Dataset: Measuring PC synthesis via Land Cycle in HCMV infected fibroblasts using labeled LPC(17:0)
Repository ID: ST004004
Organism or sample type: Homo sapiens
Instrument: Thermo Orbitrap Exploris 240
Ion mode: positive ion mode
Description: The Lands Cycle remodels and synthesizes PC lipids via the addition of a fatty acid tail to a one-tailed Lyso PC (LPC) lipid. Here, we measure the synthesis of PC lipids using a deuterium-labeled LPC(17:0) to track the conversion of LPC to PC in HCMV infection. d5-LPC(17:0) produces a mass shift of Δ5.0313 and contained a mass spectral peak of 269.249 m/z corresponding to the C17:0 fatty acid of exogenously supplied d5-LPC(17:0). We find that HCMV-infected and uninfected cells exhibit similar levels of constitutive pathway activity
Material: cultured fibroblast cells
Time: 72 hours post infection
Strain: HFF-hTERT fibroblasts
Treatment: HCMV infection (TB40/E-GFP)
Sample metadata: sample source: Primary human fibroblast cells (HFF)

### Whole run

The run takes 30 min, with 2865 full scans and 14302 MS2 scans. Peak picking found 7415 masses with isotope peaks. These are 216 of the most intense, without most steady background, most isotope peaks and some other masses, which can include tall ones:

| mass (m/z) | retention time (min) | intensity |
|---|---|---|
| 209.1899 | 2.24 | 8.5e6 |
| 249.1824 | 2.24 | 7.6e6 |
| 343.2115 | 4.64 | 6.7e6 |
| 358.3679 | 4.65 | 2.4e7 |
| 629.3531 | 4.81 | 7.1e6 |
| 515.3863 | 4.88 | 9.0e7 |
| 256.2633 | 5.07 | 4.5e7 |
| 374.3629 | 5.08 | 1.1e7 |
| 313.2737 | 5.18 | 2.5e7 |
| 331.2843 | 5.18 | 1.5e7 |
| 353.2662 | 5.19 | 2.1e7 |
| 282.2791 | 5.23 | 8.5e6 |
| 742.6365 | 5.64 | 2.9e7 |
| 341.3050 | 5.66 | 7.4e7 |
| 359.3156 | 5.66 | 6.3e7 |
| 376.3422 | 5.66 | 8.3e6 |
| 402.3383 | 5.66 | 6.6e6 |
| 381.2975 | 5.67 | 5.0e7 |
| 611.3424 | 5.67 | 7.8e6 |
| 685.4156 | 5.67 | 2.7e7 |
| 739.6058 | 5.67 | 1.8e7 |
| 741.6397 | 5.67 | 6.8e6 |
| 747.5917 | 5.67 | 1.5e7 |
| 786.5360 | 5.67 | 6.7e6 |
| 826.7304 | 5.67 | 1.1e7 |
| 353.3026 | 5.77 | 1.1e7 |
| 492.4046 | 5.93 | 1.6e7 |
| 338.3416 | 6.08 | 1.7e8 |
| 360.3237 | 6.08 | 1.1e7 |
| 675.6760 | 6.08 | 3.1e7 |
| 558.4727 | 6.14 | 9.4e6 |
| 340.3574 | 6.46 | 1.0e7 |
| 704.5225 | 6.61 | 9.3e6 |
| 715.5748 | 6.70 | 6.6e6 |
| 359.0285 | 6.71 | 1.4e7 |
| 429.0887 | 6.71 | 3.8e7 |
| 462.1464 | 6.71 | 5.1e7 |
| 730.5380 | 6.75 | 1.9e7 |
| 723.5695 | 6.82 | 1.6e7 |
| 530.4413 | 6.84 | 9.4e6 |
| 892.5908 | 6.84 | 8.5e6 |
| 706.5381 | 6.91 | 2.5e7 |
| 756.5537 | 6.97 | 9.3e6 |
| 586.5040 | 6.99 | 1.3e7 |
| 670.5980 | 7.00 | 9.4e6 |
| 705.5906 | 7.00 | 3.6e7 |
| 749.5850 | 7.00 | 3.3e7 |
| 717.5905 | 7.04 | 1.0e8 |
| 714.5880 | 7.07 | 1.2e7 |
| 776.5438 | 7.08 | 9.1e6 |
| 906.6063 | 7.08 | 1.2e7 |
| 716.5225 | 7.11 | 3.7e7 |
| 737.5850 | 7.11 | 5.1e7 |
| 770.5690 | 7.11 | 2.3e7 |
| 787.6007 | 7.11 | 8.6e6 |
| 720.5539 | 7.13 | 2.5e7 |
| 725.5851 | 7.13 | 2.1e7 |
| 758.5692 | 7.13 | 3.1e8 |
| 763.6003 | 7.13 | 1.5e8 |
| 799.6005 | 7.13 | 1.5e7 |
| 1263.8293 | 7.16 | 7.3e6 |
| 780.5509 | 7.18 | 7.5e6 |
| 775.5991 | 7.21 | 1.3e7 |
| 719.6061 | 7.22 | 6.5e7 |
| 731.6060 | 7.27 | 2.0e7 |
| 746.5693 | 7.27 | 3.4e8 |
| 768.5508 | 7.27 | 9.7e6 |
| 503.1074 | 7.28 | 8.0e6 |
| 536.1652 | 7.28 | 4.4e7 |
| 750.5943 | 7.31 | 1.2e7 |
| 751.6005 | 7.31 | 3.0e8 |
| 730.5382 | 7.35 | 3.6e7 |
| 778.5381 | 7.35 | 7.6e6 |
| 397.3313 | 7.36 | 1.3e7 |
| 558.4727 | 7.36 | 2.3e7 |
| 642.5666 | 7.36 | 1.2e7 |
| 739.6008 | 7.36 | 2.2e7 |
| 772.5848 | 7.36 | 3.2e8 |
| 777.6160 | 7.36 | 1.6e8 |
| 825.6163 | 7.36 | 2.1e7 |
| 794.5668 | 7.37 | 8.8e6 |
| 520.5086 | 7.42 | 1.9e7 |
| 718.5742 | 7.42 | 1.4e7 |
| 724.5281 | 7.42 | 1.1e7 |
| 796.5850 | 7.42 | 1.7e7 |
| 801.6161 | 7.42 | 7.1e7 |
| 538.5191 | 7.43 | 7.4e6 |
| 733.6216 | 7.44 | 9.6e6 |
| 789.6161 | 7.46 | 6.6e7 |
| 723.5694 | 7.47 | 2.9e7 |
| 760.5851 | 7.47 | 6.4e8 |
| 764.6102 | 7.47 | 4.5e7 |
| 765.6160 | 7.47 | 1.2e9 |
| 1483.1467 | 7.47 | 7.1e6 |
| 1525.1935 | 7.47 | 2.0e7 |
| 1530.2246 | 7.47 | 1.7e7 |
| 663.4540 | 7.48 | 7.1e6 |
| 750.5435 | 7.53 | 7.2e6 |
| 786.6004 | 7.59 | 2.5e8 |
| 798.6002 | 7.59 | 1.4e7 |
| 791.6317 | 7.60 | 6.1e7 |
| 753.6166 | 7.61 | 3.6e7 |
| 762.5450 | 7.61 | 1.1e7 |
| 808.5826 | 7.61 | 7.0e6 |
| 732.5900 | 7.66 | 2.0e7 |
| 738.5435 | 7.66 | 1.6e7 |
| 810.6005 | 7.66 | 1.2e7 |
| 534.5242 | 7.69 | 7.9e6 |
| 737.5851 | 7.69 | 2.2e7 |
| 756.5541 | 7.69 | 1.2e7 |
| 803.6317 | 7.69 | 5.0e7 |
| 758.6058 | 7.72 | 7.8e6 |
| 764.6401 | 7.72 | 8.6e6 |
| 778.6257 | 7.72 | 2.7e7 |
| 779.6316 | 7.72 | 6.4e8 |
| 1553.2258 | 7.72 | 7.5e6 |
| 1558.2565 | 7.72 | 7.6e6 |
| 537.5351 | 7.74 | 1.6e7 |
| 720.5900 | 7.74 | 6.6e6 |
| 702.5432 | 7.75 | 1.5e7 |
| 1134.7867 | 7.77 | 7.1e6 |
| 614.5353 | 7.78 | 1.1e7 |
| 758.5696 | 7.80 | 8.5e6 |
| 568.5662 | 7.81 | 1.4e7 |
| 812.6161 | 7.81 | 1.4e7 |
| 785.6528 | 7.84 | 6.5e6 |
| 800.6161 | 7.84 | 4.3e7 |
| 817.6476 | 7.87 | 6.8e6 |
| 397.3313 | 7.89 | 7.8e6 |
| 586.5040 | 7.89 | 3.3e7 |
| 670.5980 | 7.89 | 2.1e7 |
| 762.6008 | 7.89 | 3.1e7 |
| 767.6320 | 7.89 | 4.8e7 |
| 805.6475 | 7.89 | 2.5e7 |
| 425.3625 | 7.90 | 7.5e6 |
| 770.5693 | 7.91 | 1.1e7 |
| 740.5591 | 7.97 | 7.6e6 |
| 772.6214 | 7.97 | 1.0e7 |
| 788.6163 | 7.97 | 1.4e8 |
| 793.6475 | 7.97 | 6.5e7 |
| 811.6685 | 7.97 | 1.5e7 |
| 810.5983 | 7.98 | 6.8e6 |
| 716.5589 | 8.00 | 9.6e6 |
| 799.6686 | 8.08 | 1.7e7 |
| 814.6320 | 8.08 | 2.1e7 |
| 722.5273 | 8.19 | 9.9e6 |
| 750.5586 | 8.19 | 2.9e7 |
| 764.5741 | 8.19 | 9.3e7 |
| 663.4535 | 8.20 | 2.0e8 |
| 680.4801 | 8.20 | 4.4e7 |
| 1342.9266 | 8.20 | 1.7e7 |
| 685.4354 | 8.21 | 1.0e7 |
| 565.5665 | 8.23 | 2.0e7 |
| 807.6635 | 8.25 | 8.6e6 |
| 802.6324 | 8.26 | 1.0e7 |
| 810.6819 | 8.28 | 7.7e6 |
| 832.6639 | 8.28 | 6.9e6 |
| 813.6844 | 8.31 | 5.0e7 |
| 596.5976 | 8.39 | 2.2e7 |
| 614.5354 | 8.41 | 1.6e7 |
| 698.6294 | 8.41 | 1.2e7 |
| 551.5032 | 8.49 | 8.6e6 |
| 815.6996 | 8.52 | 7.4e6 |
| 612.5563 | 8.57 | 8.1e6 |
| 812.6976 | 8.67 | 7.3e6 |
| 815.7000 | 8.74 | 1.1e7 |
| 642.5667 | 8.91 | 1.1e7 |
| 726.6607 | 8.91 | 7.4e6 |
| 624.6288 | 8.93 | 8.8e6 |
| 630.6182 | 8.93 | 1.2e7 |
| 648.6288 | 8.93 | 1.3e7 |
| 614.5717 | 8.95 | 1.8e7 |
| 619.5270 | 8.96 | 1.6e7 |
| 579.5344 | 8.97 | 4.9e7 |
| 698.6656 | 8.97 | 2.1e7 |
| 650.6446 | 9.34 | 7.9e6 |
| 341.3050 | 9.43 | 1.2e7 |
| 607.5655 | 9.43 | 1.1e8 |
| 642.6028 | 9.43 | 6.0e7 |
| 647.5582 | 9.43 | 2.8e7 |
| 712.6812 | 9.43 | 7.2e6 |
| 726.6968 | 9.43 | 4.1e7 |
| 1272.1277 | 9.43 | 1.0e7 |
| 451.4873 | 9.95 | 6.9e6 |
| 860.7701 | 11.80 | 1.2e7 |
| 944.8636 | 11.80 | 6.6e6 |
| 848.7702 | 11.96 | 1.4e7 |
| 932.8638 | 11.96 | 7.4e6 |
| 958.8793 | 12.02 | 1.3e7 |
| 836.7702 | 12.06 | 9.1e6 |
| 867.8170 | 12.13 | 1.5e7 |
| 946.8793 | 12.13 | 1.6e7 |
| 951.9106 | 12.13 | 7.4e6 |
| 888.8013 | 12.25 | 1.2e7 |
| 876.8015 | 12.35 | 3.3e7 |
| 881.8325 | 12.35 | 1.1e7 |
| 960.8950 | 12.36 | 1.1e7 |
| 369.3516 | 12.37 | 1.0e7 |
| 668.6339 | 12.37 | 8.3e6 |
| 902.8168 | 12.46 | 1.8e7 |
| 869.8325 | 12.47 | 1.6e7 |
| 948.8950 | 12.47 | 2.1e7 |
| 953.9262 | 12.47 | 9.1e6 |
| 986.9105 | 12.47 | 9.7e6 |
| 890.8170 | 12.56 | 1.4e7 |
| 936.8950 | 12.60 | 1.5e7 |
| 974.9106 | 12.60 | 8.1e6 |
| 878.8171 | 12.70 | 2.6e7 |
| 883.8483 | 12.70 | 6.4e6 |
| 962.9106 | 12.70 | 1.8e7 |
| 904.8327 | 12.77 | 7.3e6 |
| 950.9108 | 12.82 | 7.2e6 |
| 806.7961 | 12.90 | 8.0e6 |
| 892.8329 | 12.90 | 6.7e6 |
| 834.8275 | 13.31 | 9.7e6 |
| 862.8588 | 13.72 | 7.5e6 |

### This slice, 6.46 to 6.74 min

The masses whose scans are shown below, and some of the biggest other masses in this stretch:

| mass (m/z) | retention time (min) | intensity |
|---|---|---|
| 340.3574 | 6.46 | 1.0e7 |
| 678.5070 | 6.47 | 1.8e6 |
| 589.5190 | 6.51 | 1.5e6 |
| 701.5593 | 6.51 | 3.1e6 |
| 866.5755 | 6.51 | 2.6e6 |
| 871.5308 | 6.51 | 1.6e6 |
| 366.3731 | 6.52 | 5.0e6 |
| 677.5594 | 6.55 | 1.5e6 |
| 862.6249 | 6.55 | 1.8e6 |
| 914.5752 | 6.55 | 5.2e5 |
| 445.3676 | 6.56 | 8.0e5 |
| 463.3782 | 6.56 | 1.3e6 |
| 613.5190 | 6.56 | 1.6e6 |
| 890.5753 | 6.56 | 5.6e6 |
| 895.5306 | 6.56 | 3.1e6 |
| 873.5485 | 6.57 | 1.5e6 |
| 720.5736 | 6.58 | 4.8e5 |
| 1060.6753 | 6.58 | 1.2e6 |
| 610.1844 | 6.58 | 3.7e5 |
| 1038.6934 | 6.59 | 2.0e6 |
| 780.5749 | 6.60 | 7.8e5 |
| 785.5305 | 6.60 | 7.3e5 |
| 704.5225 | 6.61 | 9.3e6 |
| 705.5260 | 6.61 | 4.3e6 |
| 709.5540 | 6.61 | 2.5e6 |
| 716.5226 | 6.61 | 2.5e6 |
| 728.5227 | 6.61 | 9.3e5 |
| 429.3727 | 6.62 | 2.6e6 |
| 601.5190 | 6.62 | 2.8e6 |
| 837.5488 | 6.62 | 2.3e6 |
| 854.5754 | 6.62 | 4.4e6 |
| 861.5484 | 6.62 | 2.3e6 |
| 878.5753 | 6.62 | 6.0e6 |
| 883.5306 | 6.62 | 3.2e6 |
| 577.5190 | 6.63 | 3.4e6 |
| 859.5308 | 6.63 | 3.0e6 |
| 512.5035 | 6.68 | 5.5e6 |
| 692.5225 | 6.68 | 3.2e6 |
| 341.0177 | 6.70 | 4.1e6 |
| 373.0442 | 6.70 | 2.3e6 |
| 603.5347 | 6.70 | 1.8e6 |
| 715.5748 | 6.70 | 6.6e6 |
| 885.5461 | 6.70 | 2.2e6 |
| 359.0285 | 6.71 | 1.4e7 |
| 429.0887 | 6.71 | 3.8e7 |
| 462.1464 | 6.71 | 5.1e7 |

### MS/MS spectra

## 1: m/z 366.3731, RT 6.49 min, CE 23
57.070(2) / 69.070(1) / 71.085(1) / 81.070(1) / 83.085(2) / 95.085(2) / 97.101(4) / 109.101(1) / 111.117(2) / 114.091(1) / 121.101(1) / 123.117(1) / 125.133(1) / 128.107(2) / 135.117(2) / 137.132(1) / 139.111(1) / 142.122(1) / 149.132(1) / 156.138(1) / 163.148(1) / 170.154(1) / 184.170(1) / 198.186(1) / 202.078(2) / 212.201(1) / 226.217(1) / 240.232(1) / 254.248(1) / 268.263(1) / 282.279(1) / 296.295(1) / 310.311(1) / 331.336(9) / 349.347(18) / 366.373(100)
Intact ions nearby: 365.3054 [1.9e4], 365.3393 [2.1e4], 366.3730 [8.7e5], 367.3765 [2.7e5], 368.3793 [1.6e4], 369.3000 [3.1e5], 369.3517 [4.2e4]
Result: Tentatively the lipid FA 24:1 amide (C24H47NO, [M+H]+). Estimated probability 0.53.
Peaks: 57.070: C4H9+ | 69.070: C5H9+ | 71.085: C5H11+ | 81.070: C6H9+ | 83.085: C6H11+ | 95.085: C7H11+ | 97.101: C7H13+ | 109.101: C8H13+ | 111.117: C8H15+ | 114.091: C6H12NO+ | 121.101: C9H13+ | 123.117: C9H15+ | 125.133: C9H17+ | 128.107: C7H14NO+ | 135.117: C10H15+ | 137.132: C10H17+ | 139.111: C9H15O+ | 142.122: C8H16NO+ | 149.132: C11H17+ | 156.138: C9H18NO+ | 163.148: C12H19+ | 170.154: C10H20NO+ (C14H28 lost) | 184.170: C11H22NO+ (C13H26 lost) | 198.186: C12H24NO+ (C12H24 lost) | 212.201: C13H26NO+ (C11H22 lost) | 226.217: C14H28NO+ (C10H20 lost) | 240.232: C15H30NO+ (C9H18 lost) | 254.248: C16H32NO+ (C8H16 lost) | 268.263: C17H34NO+ (C7H14 lost) | 282.279: C18H36NO+ (C6H12 lost) | 296.295: C19H38NO+ (C5H10 lost) | 310.311: C20H40NO+ (C4H8 lost) | 331.336: C24H43+ (H2O + NH3 lost) | 349.347: C24H45O+ (NH3 lost) | 366.373: precursor

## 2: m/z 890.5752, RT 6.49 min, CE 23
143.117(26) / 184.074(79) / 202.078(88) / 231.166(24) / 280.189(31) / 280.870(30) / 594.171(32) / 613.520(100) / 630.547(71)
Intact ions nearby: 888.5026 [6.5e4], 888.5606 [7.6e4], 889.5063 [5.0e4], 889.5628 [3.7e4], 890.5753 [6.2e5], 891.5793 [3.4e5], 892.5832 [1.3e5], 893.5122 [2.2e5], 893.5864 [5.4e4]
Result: Composition C46H85NO13P+; not identified further. Estimated probability 0.90. Likely class: Glycerophospholipids. Another ion of the same compound would help confirm this.
Peaks: 184.074: C5H15NO4P+ | 613.520: C40H69O4+ | 630.547: C40H72NO4+

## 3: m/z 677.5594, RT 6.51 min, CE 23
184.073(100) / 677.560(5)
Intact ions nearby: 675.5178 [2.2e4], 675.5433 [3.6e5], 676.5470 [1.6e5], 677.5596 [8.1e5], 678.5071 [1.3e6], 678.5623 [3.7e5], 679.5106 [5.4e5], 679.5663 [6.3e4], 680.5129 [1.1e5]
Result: Probably SM 32:0;O2, C37H77N2O6P, as [M+H]+. A better scan would help confirm this. Estimated probability 0.77.
Peaks: 184.073: C5H15NO4P+ | 677.560: precursor

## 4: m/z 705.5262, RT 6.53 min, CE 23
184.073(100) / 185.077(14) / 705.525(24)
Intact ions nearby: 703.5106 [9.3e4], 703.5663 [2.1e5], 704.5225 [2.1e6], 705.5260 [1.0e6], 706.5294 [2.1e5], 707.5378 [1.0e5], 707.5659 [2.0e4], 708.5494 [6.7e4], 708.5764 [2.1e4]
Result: Probably PC 30:1, C38H74NO8P, as [M+H]+. What was isolated is the M+1 isotope of that ion. Estimated probability 0.85.

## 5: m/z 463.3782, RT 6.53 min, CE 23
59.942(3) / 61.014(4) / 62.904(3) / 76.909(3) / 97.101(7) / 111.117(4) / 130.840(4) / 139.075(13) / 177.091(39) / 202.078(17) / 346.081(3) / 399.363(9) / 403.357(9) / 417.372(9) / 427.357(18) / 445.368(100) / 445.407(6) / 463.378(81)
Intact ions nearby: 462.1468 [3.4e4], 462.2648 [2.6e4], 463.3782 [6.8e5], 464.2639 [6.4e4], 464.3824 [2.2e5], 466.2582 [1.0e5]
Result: Likely formula C29H50O4 ([M+H]+, ion C29H51O4+). Estimated probability 0.73.
Structure candidates for C29H50O4 [M+H]+, most likely first: CC(=O)C12OC(C)(CCCC(C)CCCC(C)CCCC(C)C)CCC1(O)C(=O)C(C)=C2C: 0.11 | Alpha-Tocospiro A, CC(=O)C1(O)C(C)=C(C)C(=O)C12CCC(C)(CCCC(C)CCCC(C)CCCC(C)C)O2: 0.09 | CC1=C(C)C(=O)C2(CCC(C)(O)CCCC(C)CCCC(C)CCCC(C)C)OC2(C)C1=O: 0.04 | 6-henicosyl-2,4-dihydroxy-3-methylbenzoic acid, CCCCCCCCCCCCCCCCCCCCCc1cc(O)c(C)c(O)c1C(=O)O: 0.04 | none of these: 0.72
Peaks: 97.101: C7H13+ | 139.075: C8H11O2+ | 177.091: C11H13O2+ | 399.363: C28H47O+ (CH2O2 + H2O lost) | 403.357: C27H47O2+ (C2H4O2 lost) | 417.372: C28H49O2+ (CH2O2 lost) | 427.357: C29H47O2+ (2 H2O lost) | 445.368: C29H49O3+ (H2O lost) | 463.378: precursor

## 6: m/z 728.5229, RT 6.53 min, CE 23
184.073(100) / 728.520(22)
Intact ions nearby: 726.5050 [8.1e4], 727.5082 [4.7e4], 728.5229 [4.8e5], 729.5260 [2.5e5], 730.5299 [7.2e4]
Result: Likely formula C40H74NO8P ([M+H]+, ion C40H75NO8P+). Estimated probability 0.87. Likely class: Glycerophospholipids.
Peaks: 184.073: C5H15NO4P+ | 728.520: precursor

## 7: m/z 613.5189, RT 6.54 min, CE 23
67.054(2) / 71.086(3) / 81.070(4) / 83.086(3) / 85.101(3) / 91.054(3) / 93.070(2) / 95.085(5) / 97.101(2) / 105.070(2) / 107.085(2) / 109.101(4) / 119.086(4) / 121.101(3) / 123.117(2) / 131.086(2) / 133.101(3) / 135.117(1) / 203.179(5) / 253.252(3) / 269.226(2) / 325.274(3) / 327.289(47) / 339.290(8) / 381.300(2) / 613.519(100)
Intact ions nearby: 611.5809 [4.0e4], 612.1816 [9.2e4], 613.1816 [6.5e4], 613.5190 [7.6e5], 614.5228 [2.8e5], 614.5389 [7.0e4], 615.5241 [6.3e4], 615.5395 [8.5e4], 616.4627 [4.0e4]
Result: Comes out with scan 2, which has this ion among its fragments, so it may be a piece broken off in the ion source. Going by this scan only: Composition C40H69O4+; not identified further. Estimated probability 0.98. Likely class: Glycerolipids.
Peaks: 67.054: C5H7+ | 71.086: C5H11+ | 81.070: C6H9+ | 83.086: C6H11+ | 85.101: C6H13+ | 91.054: C7H7+ | 93.070: C7H9+ | 95.085: C7H11+ | 97.101: C7H13+ | 105.070: C8H9+ | 109.101: C8H13+ | 119.086: C9H11+ | 121.101: C9H13+ | 133.101: C10H13+ | 203.179: C15H23+ | 253.252: C17H33O+ | 269.226: C20H29+ | 325.274: C20H37O3+ | 327.289: C20H39O3+ | 339.290: C21H39O3+ | 381.300: C23H41O4+ | 613.519: precursor

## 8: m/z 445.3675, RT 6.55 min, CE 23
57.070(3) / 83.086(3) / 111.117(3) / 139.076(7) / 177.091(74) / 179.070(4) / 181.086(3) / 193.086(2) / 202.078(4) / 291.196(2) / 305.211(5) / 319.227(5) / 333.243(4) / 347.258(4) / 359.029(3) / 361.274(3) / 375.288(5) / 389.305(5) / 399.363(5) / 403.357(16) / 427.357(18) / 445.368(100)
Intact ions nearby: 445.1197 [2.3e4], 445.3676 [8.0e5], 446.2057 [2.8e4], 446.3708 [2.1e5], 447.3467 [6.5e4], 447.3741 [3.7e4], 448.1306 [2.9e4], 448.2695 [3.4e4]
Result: Appears at about the same time as scan 5, and together they fit one molecule, C29H50O4, as [M+H]+ there and [M+H-H2O]+ here. The ion is then C29H49O3+.
Peaks: 111.117: C8H15+ | 139.076: C8H11O2+ | 177.091: C11H13O2+ | 179.070: C10H11O3+ | 181.086: C10H13O3+ | 305.211: C19H29O3+ (C10H20 lost) | 319.227: C20H31O3+ (C9H18 lost) | 333.243: C21H33O3+ (C8H16 lost) | 347.258: C22H35O3+ (C7H14 lost) | 375.288: C24H39O3+ (C5H10 lost) | 389.305: C25H41O3+ (C4H8 lost) | 403.357: C27H47O2+ (C2H2O lost) | 427.357: C29H47O2+ (H2O lost) | 445.368: precursor

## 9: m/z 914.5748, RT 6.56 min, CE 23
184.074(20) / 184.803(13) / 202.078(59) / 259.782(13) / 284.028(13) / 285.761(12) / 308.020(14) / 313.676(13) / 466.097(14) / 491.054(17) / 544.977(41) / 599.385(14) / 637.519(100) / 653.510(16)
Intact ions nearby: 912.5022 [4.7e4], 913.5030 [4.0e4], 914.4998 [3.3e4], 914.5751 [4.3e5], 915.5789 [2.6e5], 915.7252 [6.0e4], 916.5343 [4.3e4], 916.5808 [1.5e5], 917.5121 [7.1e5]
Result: Tentative composition C48H85NO13P+. Another ion of the same compound would help confirm this. Estimated probability 0.54.
Peaks: 184.074: C5H15NO4P+ | 637.519: C42H69O4+ | 653.510: C35H74O8P+

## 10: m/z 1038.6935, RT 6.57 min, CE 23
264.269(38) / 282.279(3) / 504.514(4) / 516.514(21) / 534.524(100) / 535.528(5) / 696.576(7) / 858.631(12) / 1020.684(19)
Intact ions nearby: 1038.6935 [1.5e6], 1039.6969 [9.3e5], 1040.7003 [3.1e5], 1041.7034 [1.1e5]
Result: Composition C53H100NO18+; not identified further. Some main peaks are unassigned, so the spectrum may be mixed.

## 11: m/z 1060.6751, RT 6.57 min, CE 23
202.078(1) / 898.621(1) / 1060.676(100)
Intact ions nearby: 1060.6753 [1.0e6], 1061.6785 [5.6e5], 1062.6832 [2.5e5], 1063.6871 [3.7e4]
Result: [M+Na]+ of C53H99NO18; a weak lead is iGb3Cer d18:1/17:0, CCCCCCCCCCCCCC=CC(O)C(COC1OC(CO)C(OC2OC(CO)C(O)C(OC3OC(CO)C(O)C(O)C3O)C2O)C(O)C1O)NC(=O)CCCCCCCCCCCCCCCC or something close to it. Estimated probability 0.52. Likely class: Sphingolipids. Another ion of the same compound would help confirm this.
Peaks: 202.078: C16H10+• | 898.621: C47H89NNaO13+ (C6H10O5 lost) | 1060.676: precursor

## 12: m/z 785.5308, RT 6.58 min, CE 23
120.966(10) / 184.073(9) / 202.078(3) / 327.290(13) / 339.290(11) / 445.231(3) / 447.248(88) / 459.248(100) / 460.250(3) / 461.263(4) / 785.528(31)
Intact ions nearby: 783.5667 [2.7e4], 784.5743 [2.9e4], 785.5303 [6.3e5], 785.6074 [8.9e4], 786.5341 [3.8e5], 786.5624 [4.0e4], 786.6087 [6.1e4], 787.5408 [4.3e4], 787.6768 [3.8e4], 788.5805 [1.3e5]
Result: Tentative composition C41H79NaO10P+.
Peaks: 327.290: C20H39O3+ | 339.290: C21H39O3+ | 447.248: C20H41NaO7P+ | 459.248: C21H41NaO7P+ | 461.263: C21H43NaO7P+ | 785.528: precursor

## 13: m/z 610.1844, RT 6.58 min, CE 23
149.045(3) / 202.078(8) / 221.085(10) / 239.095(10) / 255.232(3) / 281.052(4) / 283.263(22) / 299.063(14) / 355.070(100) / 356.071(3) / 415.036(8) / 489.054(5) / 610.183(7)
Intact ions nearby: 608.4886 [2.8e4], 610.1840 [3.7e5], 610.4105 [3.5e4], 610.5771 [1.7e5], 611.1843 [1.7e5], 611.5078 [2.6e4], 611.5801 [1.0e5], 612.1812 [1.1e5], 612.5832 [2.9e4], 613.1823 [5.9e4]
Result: Likely siloxane background ion. Estimated probability 0.95.

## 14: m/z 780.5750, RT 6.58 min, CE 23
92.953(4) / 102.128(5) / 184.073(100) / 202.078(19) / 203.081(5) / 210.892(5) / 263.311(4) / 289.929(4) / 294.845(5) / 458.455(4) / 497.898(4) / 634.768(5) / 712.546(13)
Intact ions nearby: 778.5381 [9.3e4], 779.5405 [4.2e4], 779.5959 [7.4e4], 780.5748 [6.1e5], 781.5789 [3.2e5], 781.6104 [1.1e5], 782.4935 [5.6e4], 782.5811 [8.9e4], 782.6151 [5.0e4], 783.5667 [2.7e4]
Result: Tentative composition C41H83NO10P+. Another ion of the same compound would help confirm this. Estimated probability 0.76.
Peaks: 184.073: C5H15NO4P+

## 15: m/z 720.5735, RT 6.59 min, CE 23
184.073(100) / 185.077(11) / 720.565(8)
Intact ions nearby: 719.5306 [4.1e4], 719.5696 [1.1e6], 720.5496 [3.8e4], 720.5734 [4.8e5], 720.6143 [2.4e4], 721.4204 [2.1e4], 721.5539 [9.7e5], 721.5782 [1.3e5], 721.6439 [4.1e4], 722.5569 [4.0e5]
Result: Probably SM 34:1;O3, C39H79N2O7P, as [M+H]+. What was isolated is the M+1 isotope of that ion. Estimated probability 0.77.

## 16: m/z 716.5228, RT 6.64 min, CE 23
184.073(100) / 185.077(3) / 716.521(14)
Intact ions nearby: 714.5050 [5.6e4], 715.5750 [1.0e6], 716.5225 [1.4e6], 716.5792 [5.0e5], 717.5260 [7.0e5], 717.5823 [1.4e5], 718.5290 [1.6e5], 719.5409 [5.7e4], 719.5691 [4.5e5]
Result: Likely formula C39H74NO8P ([M+H]+, ion C39H75NO8P+). Estimated probability 0.97. Likely class: Glycerophospholipids.
Peaks: 184.073: C5H15NO4P+ | 716.521: precursor

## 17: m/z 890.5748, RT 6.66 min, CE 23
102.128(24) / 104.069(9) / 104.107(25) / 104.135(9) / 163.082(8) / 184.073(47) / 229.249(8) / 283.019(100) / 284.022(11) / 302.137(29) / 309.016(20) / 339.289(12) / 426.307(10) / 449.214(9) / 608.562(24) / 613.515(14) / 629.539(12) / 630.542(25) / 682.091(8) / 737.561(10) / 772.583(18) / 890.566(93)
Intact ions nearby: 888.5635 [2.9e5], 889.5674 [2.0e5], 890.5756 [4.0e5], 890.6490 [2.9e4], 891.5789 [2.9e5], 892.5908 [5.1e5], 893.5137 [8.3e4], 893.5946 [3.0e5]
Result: Formula: undetermined. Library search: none.

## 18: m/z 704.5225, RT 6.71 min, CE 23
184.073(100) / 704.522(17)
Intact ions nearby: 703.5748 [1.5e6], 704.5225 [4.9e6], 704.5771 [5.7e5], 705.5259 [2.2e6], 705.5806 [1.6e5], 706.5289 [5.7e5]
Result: Lipid PC 30:1 (C38H74NO8P, [M+H]+); chains and positions are not fixed. Estimated probability 0.98.
Peaks: 184.073: C5H15NO4P+ | 704.522: precursor

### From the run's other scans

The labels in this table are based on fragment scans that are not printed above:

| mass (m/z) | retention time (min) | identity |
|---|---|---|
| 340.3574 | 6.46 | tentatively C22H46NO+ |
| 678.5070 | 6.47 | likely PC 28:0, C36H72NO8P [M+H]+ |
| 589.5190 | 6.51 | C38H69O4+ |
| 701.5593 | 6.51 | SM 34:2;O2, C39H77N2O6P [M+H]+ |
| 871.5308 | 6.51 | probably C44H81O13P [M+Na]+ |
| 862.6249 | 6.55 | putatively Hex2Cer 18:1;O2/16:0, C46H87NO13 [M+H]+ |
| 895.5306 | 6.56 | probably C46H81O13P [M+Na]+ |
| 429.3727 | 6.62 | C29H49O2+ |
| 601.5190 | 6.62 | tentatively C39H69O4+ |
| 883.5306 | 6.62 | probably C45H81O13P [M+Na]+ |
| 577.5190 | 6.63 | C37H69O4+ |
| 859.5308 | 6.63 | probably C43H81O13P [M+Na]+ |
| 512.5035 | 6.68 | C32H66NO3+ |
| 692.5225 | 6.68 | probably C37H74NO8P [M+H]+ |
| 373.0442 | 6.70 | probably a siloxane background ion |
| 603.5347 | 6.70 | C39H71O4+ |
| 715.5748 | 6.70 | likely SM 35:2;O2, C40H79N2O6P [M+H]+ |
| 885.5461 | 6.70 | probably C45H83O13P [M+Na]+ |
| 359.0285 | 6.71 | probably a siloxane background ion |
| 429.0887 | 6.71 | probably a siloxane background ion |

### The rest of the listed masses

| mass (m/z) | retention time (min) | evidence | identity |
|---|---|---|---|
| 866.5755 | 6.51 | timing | probably [M+NH4]+ of the molecule that gives 871.5308 (C44H81O13P) |
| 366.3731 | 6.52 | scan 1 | tentatively FA 24:1 amide, C24H47NO [M+H]+, usually a lab contaminant |
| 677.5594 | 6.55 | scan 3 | likely SM 32:0;O2, C37H77N2O6P [M+H]+ |
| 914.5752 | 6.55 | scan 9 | tentatively C48H85NO13P+ |
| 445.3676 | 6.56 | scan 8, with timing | probably [M+H-H2O]+ of the molecule that gives 463.3782 (C29H50O4) |
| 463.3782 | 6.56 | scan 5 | probably C29H50O4 [M+H]+ |
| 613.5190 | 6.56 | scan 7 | C40H69O4+ |
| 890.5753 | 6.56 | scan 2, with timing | probably [M+NH4]+ of the molecule that gives 895.5306 (C46H81O13P) |
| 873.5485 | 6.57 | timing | probably [M+H]+ of the molecule that gives 895.5306 (C46H81O13P) |
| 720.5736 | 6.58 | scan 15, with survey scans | probably an isotope peak of 719.5695 |
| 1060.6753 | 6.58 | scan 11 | tentatively iGb3Cer d18:1/17:0 or an isomer, C53H99NO18 [M+Na]+ |
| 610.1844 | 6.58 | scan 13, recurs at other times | probably a siloxane background ion (perhaps background, or a peak's tail) |
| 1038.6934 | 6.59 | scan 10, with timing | probably [M+H]+ of the molecule that gives 1060.6753 (tentatively iGb3Cer d18:1/17:0 or an isomer) |
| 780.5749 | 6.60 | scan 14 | tentatively C41H83NO10P+ |
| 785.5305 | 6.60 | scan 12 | tentatively C41H79NaO10P+ |
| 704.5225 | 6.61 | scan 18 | PC 30:1, C38H74NO8P [M+H]+ |
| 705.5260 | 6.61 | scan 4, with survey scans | probably an isotope peak of 704.5225 |
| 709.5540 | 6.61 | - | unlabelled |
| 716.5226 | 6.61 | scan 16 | probably C39H74NO8P [M+H]+ |
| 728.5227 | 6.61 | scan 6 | probably C40H74NO8P [M+H]+ |
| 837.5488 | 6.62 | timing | probably [M+H]+ of the molecule that gives 859.5308 (C43H81O13P) |
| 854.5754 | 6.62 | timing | probably [M+NH4]+ of the molecule that gives 859.5308 (C43H81O13P) |
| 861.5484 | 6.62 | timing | probably [M+H]+ of the molecule that gives 883.5306 (C45H81O13P) |
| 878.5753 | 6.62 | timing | probably [M+NH4]+ of the molecule that gives 883.5306 (C45H81O13P) |
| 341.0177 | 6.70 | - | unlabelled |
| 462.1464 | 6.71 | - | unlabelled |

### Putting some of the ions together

- At 6.51 min, 2 masses probably come from one molecule, C44H81O13P: 871.5308 [M+Na]+ and 866.5755 [M+NH4]+.
- At 6.56 min, 2 masses probably come from one molecule, C29H50O4: 463.3782 [M+H]+ and 445.3676 [M+H-H2O]+.
- At 6.56 min, 3 masses probably come from one molecule, C46H81O13P: 895.5306 [M+Na]+, 873.5485 [M+H]+ and 890.5753 [M+NH4]+.
- At 6.58 min, 2 masses probably come from one molecule, tentatively iGb3Cer d18:1/17:0 or an isomer (C53H99NO18): 1060.6753 [M+Na]+ and 1038.6934 [M+H]+.
- At 6.62 min, 3 masses probably come from one molecule, C45H81O13P: 883.5306 [M+Na]+, 861.5484 [M+H]+ and 878.5753 [M+NH4]+.
- At 6.63 min, 3 masses probably come from one molecule, C43H81O13P: 859.5308 [M+Na]+, 837.5488 [M+H]+ and 854.5754 [M+NH4]+.